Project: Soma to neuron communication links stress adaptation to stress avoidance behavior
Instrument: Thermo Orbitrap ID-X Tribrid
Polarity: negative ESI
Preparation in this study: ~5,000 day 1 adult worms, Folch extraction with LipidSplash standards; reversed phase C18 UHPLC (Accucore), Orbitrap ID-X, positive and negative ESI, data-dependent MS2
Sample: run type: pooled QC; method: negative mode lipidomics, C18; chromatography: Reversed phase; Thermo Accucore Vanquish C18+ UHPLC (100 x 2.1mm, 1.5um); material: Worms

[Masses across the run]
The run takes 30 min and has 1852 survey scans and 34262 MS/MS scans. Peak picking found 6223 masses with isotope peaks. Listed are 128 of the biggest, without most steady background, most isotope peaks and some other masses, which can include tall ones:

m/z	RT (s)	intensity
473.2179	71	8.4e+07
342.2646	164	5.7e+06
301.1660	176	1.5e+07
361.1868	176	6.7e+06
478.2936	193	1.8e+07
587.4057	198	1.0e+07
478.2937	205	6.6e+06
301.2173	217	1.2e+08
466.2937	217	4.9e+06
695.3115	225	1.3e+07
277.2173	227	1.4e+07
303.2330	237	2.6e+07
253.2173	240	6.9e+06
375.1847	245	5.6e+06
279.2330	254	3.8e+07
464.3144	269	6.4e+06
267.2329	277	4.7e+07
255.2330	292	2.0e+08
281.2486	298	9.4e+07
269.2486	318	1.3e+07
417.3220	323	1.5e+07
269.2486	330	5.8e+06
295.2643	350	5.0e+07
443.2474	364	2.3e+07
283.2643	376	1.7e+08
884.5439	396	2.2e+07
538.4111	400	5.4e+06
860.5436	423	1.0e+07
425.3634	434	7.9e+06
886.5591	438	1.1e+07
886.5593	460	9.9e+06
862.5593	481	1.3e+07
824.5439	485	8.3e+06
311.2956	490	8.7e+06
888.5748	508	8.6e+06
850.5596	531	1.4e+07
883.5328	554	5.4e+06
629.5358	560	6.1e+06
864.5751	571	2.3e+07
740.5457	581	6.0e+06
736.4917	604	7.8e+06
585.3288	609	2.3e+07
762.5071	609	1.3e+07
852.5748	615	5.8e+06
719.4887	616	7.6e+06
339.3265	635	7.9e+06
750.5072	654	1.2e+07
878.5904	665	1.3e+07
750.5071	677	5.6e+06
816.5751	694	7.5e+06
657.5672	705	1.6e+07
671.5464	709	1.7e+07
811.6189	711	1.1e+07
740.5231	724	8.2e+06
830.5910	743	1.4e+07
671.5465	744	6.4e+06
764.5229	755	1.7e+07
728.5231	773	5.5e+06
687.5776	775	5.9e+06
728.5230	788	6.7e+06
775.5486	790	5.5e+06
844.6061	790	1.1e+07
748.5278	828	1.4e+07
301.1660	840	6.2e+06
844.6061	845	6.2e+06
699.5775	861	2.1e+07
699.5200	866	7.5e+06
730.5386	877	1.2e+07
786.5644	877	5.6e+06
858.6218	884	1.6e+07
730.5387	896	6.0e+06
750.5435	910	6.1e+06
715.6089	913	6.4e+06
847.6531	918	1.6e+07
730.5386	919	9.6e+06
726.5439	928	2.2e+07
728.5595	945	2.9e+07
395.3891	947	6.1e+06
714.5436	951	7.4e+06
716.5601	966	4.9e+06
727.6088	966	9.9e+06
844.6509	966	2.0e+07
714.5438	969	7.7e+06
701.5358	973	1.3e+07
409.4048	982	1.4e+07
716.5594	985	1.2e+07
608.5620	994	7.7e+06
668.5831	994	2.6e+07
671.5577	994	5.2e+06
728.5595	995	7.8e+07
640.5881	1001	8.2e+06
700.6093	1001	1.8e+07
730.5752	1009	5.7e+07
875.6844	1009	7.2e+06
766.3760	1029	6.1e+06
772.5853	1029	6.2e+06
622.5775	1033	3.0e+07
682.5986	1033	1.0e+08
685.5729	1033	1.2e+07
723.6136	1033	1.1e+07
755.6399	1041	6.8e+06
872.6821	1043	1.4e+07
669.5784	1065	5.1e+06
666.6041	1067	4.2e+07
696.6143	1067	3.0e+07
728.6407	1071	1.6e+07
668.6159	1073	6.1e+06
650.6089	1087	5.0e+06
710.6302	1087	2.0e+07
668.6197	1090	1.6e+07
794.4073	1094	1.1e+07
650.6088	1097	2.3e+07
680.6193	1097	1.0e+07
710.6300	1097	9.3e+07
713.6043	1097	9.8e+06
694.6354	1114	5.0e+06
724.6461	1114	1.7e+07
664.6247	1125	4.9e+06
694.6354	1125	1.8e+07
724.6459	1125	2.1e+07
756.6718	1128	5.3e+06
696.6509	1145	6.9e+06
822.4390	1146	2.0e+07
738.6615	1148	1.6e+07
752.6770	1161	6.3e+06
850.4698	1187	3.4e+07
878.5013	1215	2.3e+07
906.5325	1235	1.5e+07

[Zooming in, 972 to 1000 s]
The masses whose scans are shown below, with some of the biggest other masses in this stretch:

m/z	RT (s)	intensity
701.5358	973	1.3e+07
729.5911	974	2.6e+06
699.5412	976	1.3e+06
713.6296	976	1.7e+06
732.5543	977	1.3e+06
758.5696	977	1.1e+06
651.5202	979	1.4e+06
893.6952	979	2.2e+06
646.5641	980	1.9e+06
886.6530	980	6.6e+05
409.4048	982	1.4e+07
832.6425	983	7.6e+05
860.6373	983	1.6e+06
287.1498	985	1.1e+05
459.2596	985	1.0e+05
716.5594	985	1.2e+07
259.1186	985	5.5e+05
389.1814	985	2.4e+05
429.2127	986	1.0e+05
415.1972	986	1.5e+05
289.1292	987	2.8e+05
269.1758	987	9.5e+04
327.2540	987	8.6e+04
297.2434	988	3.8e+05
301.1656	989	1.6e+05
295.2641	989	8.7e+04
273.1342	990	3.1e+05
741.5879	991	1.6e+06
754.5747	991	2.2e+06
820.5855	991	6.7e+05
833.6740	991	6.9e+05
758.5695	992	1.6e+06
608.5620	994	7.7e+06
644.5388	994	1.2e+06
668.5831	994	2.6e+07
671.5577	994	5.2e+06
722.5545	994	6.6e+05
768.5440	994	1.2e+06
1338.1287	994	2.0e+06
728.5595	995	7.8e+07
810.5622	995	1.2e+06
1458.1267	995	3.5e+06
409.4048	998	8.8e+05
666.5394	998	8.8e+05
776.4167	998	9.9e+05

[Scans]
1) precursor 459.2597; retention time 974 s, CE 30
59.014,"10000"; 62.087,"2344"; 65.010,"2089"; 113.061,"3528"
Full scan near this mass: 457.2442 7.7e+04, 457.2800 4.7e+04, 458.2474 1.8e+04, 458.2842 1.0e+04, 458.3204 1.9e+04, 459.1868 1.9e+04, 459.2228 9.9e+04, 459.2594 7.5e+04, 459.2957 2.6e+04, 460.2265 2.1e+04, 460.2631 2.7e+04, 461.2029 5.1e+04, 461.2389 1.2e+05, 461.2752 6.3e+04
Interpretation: Ion formula probably C23H39O9-. Confidence 0.62. The spectrum may be mixed.
Assigned peaks:
  59.014 C2H3O2-
  113.061 C6H9O2-

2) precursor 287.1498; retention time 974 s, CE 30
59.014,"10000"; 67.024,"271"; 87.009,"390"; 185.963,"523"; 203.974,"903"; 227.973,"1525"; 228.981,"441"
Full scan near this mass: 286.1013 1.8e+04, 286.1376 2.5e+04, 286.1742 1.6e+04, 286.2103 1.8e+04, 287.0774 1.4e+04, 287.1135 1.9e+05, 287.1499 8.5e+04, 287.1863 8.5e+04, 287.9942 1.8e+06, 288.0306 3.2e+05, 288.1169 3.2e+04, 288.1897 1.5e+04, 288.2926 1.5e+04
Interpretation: Ion formula probably C14H23O6-. Confidence 0.57. The spectrum may be mixed.
Assigned peaks:
  59.014 C2H3O2-

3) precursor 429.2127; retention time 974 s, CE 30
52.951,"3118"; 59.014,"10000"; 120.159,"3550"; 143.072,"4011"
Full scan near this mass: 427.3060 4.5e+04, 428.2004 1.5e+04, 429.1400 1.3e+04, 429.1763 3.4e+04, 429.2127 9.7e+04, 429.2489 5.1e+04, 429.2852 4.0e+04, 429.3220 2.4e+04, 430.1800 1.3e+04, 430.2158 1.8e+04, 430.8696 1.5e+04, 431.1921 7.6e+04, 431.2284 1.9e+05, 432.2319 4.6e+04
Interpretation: Ion formula probably C21H33O9-. Confidence 0.64. The spectrum may be mixed.
Assigned peaks:
  59.014 C2H3O2-
  143.072 C7H11O3-

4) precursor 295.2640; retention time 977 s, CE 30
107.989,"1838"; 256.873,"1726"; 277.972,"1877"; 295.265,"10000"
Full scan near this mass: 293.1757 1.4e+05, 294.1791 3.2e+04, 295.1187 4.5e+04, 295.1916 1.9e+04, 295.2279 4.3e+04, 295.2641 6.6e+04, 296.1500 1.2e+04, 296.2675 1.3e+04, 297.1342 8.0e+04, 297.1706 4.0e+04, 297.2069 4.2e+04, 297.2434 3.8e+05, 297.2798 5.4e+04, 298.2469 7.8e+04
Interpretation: Ion formula probably C19H35O2-. Possibly formed in the source. The spectrum may be mixed.

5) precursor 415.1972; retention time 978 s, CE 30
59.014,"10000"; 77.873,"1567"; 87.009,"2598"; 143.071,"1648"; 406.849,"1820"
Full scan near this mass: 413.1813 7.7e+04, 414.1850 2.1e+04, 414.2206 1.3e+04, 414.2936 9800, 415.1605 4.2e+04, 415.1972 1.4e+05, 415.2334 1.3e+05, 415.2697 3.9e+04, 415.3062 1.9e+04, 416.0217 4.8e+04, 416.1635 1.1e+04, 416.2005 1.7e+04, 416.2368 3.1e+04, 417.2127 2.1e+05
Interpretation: Composition C20H31O9-; not identified further. A better scan would help confirm this. Confidence 0.94. The spectrum may be mixed.
Assigned peaks:
  59.014 C2H3O2-
  87.009 C3H3O3-
  143.071 C7H11O3-

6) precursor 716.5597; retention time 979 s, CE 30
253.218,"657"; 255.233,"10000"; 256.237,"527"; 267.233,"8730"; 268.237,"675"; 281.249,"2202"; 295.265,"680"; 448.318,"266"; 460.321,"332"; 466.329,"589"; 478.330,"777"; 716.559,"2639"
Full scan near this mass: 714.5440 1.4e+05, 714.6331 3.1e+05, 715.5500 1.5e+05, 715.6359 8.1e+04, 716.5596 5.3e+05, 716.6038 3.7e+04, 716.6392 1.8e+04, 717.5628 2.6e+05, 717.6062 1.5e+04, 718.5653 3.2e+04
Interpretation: Composition C40H79NO7P-; not identified further. Confidence 0.98. Likely class: Glycerophospholipids.
Assigned peaks:
  253.218 C16H29O2-
  255.233 C16H31O2-
  267.233 C17H31O2-
  281.249 C18H33O2-
  466.329 C23H49NO6P-
  478.330 C24H49NO6P-
  716.559 C40H79NO7P- (precursor)

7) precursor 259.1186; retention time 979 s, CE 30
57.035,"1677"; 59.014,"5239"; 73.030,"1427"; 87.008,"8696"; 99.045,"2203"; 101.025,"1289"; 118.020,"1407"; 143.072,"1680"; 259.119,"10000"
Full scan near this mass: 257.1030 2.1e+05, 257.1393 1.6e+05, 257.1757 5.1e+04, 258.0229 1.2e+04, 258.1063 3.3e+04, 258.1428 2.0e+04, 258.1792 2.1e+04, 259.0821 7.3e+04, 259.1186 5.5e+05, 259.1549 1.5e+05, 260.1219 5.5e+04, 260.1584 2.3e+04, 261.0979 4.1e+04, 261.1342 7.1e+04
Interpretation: Composition C12H19O6-; not identified further. Confidence 1.00.
Assigned peaks:
  57.035 C3H5O-
  59.014 C2H3O2-
  73.030 C3H5O2-
  87.008 C3H3O3-
  99.045 C5H7O2-
  101.025 C4H5O3-
  143.072 C7H11O3-
  259.119 C12H19O6- (precursor)

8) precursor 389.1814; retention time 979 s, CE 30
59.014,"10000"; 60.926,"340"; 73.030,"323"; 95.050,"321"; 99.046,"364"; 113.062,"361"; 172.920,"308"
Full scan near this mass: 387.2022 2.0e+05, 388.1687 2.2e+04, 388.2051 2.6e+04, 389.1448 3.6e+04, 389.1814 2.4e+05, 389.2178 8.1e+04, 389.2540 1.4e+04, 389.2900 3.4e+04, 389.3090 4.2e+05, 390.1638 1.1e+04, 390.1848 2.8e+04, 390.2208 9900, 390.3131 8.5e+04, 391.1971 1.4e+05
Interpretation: Composition C18H29O9-; not identified further. Confidence 0.99.
Assigned peaks:
  59.014 C2H3O2-

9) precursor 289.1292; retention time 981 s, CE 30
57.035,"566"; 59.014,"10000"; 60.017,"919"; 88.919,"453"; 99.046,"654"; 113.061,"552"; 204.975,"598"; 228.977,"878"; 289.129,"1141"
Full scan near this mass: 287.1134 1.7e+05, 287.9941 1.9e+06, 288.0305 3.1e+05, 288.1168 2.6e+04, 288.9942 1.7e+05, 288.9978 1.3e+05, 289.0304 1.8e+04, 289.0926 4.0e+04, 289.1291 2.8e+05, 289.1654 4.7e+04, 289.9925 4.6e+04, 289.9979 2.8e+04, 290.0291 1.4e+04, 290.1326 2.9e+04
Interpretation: Ion formula probably C13H21O7-. A better scan would help confirm this. Confidence 0.79. The spectrum may be mixed.
Assigned peaks:
  57.035 C3H5O-
  59.014 C2H3O2-
  99.046 C5H7O2-
  113.061 C6H9O2-
  289.129 C13H21O7- (precursor)

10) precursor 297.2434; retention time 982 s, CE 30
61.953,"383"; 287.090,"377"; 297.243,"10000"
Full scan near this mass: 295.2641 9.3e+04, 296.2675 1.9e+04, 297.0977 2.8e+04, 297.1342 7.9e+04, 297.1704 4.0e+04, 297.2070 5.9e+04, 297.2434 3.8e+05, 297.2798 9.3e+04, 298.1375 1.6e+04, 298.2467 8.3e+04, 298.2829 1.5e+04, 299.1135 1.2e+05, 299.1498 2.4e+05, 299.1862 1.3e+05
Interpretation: Ion formula probably C18H33O3-. A better scan would help confirm this.

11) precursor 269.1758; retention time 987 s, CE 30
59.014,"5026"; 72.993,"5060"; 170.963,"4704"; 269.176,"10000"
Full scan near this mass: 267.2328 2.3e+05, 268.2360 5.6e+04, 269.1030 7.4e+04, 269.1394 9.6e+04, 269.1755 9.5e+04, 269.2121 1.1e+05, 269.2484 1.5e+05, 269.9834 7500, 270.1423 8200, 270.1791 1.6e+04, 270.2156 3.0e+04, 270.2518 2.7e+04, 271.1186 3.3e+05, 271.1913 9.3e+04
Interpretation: Composition C15H25O4-; not identified further. Confidence 0.90.
Assigned peaks:
  59.014 C2H3O2-
  72.993 C2HO3-
  269.176 C15H25O4- (precursor)

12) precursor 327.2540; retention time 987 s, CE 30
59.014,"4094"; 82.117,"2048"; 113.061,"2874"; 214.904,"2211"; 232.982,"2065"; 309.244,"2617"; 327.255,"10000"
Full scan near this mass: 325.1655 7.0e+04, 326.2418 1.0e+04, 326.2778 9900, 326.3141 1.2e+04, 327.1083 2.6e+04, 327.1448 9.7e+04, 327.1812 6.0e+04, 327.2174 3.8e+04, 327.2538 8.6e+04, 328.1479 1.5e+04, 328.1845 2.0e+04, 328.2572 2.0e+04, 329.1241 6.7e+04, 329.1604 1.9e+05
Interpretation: Composition C19H35O4-; not identified further. Confidence 0.99.
Assigned peaks:
  59.014 C2H3O2-
  113.061 C6H9O2-
  309.244 C19H33O3- (H2O lost)
  327.255 C19H35O4- (precursor)

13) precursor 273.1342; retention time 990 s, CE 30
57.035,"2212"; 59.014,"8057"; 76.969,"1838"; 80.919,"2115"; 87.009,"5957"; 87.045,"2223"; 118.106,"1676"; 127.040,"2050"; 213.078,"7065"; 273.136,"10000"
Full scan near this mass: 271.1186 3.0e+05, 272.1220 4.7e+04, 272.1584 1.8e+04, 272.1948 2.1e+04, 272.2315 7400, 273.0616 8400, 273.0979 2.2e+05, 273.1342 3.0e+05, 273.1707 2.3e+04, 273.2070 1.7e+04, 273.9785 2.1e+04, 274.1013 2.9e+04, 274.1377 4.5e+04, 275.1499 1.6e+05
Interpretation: Unknown.

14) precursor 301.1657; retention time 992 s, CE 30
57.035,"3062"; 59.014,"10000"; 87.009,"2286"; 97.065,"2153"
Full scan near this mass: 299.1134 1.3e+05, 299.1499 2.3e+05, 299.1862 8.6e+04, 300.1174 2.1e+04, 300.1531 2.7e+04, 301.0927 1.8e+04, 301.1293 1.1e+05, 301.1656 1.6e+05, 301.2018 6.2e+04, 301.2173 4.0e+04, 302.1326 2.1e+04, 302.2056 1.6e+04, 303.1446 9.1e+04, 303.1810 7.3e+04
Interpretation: Composition C15H25O6-; not identified further. Confidence 1.00.
Assigned peaks:
  57.035 C3H5O-
  59.014 C2H3O2-
  87.009 C3H3O3-
  97.065 C6H9O-

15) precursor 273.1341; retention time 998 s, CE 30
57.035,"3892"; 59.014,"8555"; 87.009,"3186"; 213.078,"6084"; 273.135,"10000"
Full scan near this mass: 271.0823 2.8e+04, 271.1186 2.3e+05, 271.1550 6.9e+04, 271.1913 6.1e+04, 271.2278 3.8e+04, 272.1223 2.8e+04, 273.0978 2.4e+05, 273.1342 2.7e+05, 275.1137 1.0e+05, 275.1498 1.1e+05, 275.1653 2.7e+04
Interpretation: Composition C13H21O6-; not identified further. Confidence 1.00.
Assigned peaks:
  57.035 C3H5O-
  59.014 C2H3O2-
  87.009 C3H3O3-
  273.135 C13H21O6- (precursor)

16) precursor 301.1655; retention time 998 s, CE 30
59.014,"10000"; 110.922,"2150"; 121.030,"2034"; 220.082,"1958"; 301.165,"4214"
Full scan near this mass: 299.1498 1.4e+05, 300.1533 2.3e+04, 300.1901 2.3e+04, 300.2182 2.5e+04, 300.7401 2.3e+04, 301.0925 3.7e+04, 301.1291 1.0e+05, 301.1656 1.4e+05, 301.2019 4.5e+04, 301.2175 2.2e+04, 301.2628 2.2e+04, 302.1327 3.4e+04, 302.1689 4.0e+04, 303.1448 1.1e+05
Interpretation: Composition C15H25O6-; not identified further. Confidence 0.94.
Assigned peaks:
  59.014 C2H3O2-
  121.030 C7H5O2-
  301.165 C15H25O6- (precursor)

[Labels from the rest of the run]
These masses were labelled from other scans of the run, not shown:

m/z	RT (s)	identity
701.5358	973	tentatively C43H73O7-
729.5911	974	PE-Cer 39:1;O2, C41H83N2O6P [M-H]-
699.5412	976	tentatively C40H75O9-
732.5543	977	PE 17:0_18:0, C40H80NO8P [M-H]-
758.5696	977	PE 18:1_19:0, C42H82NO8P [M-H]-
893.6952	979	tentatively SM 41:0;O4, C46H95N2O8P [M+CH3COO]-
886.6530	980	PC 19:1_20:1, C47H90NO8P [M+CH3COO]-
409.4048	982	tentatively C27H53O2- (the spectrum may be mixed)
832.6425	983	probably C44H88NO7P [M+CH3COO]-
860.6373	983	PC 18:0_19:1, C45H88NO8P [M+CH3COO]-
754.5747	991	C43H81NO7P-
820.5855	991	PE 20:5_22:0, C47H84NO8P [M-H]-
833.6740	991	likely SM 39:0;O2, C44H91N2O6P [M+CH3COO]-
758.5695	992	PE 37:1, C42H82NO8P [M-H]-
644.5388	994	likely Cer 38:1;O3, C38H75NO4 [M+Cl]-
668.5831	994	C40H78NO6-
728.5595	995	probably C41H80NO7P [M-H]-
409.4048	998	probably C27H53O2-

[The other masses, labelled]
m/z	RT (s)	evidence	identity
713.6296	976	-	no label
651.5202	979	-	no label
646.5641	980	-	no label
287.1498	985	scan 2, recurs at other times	tentatively C14H23O6- (the spectrum may be mixed) (perhaps background, or a peak's tail)
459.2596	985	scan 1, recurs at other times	tentatively C23H39O9- (the spectrum may be mixed) (perhaps background, or a peak's tail)
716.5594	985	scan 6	C40H79NO7P-
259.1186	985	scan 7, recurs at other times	C12H19O6- (perhaps background, or a peak's tail)
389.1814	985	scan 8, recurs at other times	C18H29O9- (perhaps background, or a peak's tail)
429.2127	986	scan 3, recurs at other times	tentatively C21H33O9- (the spectrum may be mixed) (perhaps background, or a peak's tail)
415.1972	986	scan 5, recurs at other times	probably C20H31O9- (the spectrum may be mixed) (perhaps background, or a peak's tail)
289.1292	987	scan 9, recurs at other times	tentatively C13H21O7- (the spectrum may be mixed) (perhaps background, or a peak's tail)
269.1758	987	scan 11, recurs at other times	C15H25O4- (perhaps background, or a peak's tail)
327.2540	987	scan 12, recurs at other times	C19H35O4- (perhaps background, or a peak's tail)
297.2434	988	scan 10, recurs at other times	tentatively C18H33O3- (perhaps background, or a peak's tail)
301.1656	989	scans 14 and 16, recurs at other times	C15H25O6- (perhaps background, or a peak's tail)
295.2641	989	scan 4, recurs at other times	tentatively C19H35O2- (the spectrum may be mixed) (perhaps background, or a peak's tail)
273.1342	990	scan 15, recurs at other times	C13H21O6- (perhaps background, or a peak's tail)
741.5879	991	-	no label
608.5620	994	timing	probably [M-H]- of the molecule that gives 644.5388 (likely Cer 38:1;O3)
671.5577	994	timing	probably [M+NO3]- of the molecule that gives 644.5388 (likely Cer 38:1;O3)
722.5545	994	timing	probably [M+CF3COO]- of the molecule that gives 644.5388 (likely Cer 38:1;O3)
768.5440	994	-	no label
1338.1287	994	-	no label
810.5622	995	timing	probably [M-H+CH3COONa]- of the molecule that gives 728.5595 (C41H80NO7P)
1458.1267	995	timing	probably [2M-H]- of the molecule that gives 728.5595 (C41H80NO7P)
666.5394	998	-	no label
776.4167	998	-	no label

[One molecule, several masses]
- At 994 s, 4 masses probably come from one molecule, likely Cer 38:1;O3 (C38H75NO4): 644.5388 [M+Cl]-, 608.5620 [M-H]-, 671.5577 [M+NO3]- and 722.5545 [M+CF3COO]-.
- At 995 s, 3 masses probably come from one molecule, C41H80NO7P: 728.5595 [M-H]-, 810.5622 [M-H+CH3COONa]- and 1458.1267 [2M-H]-.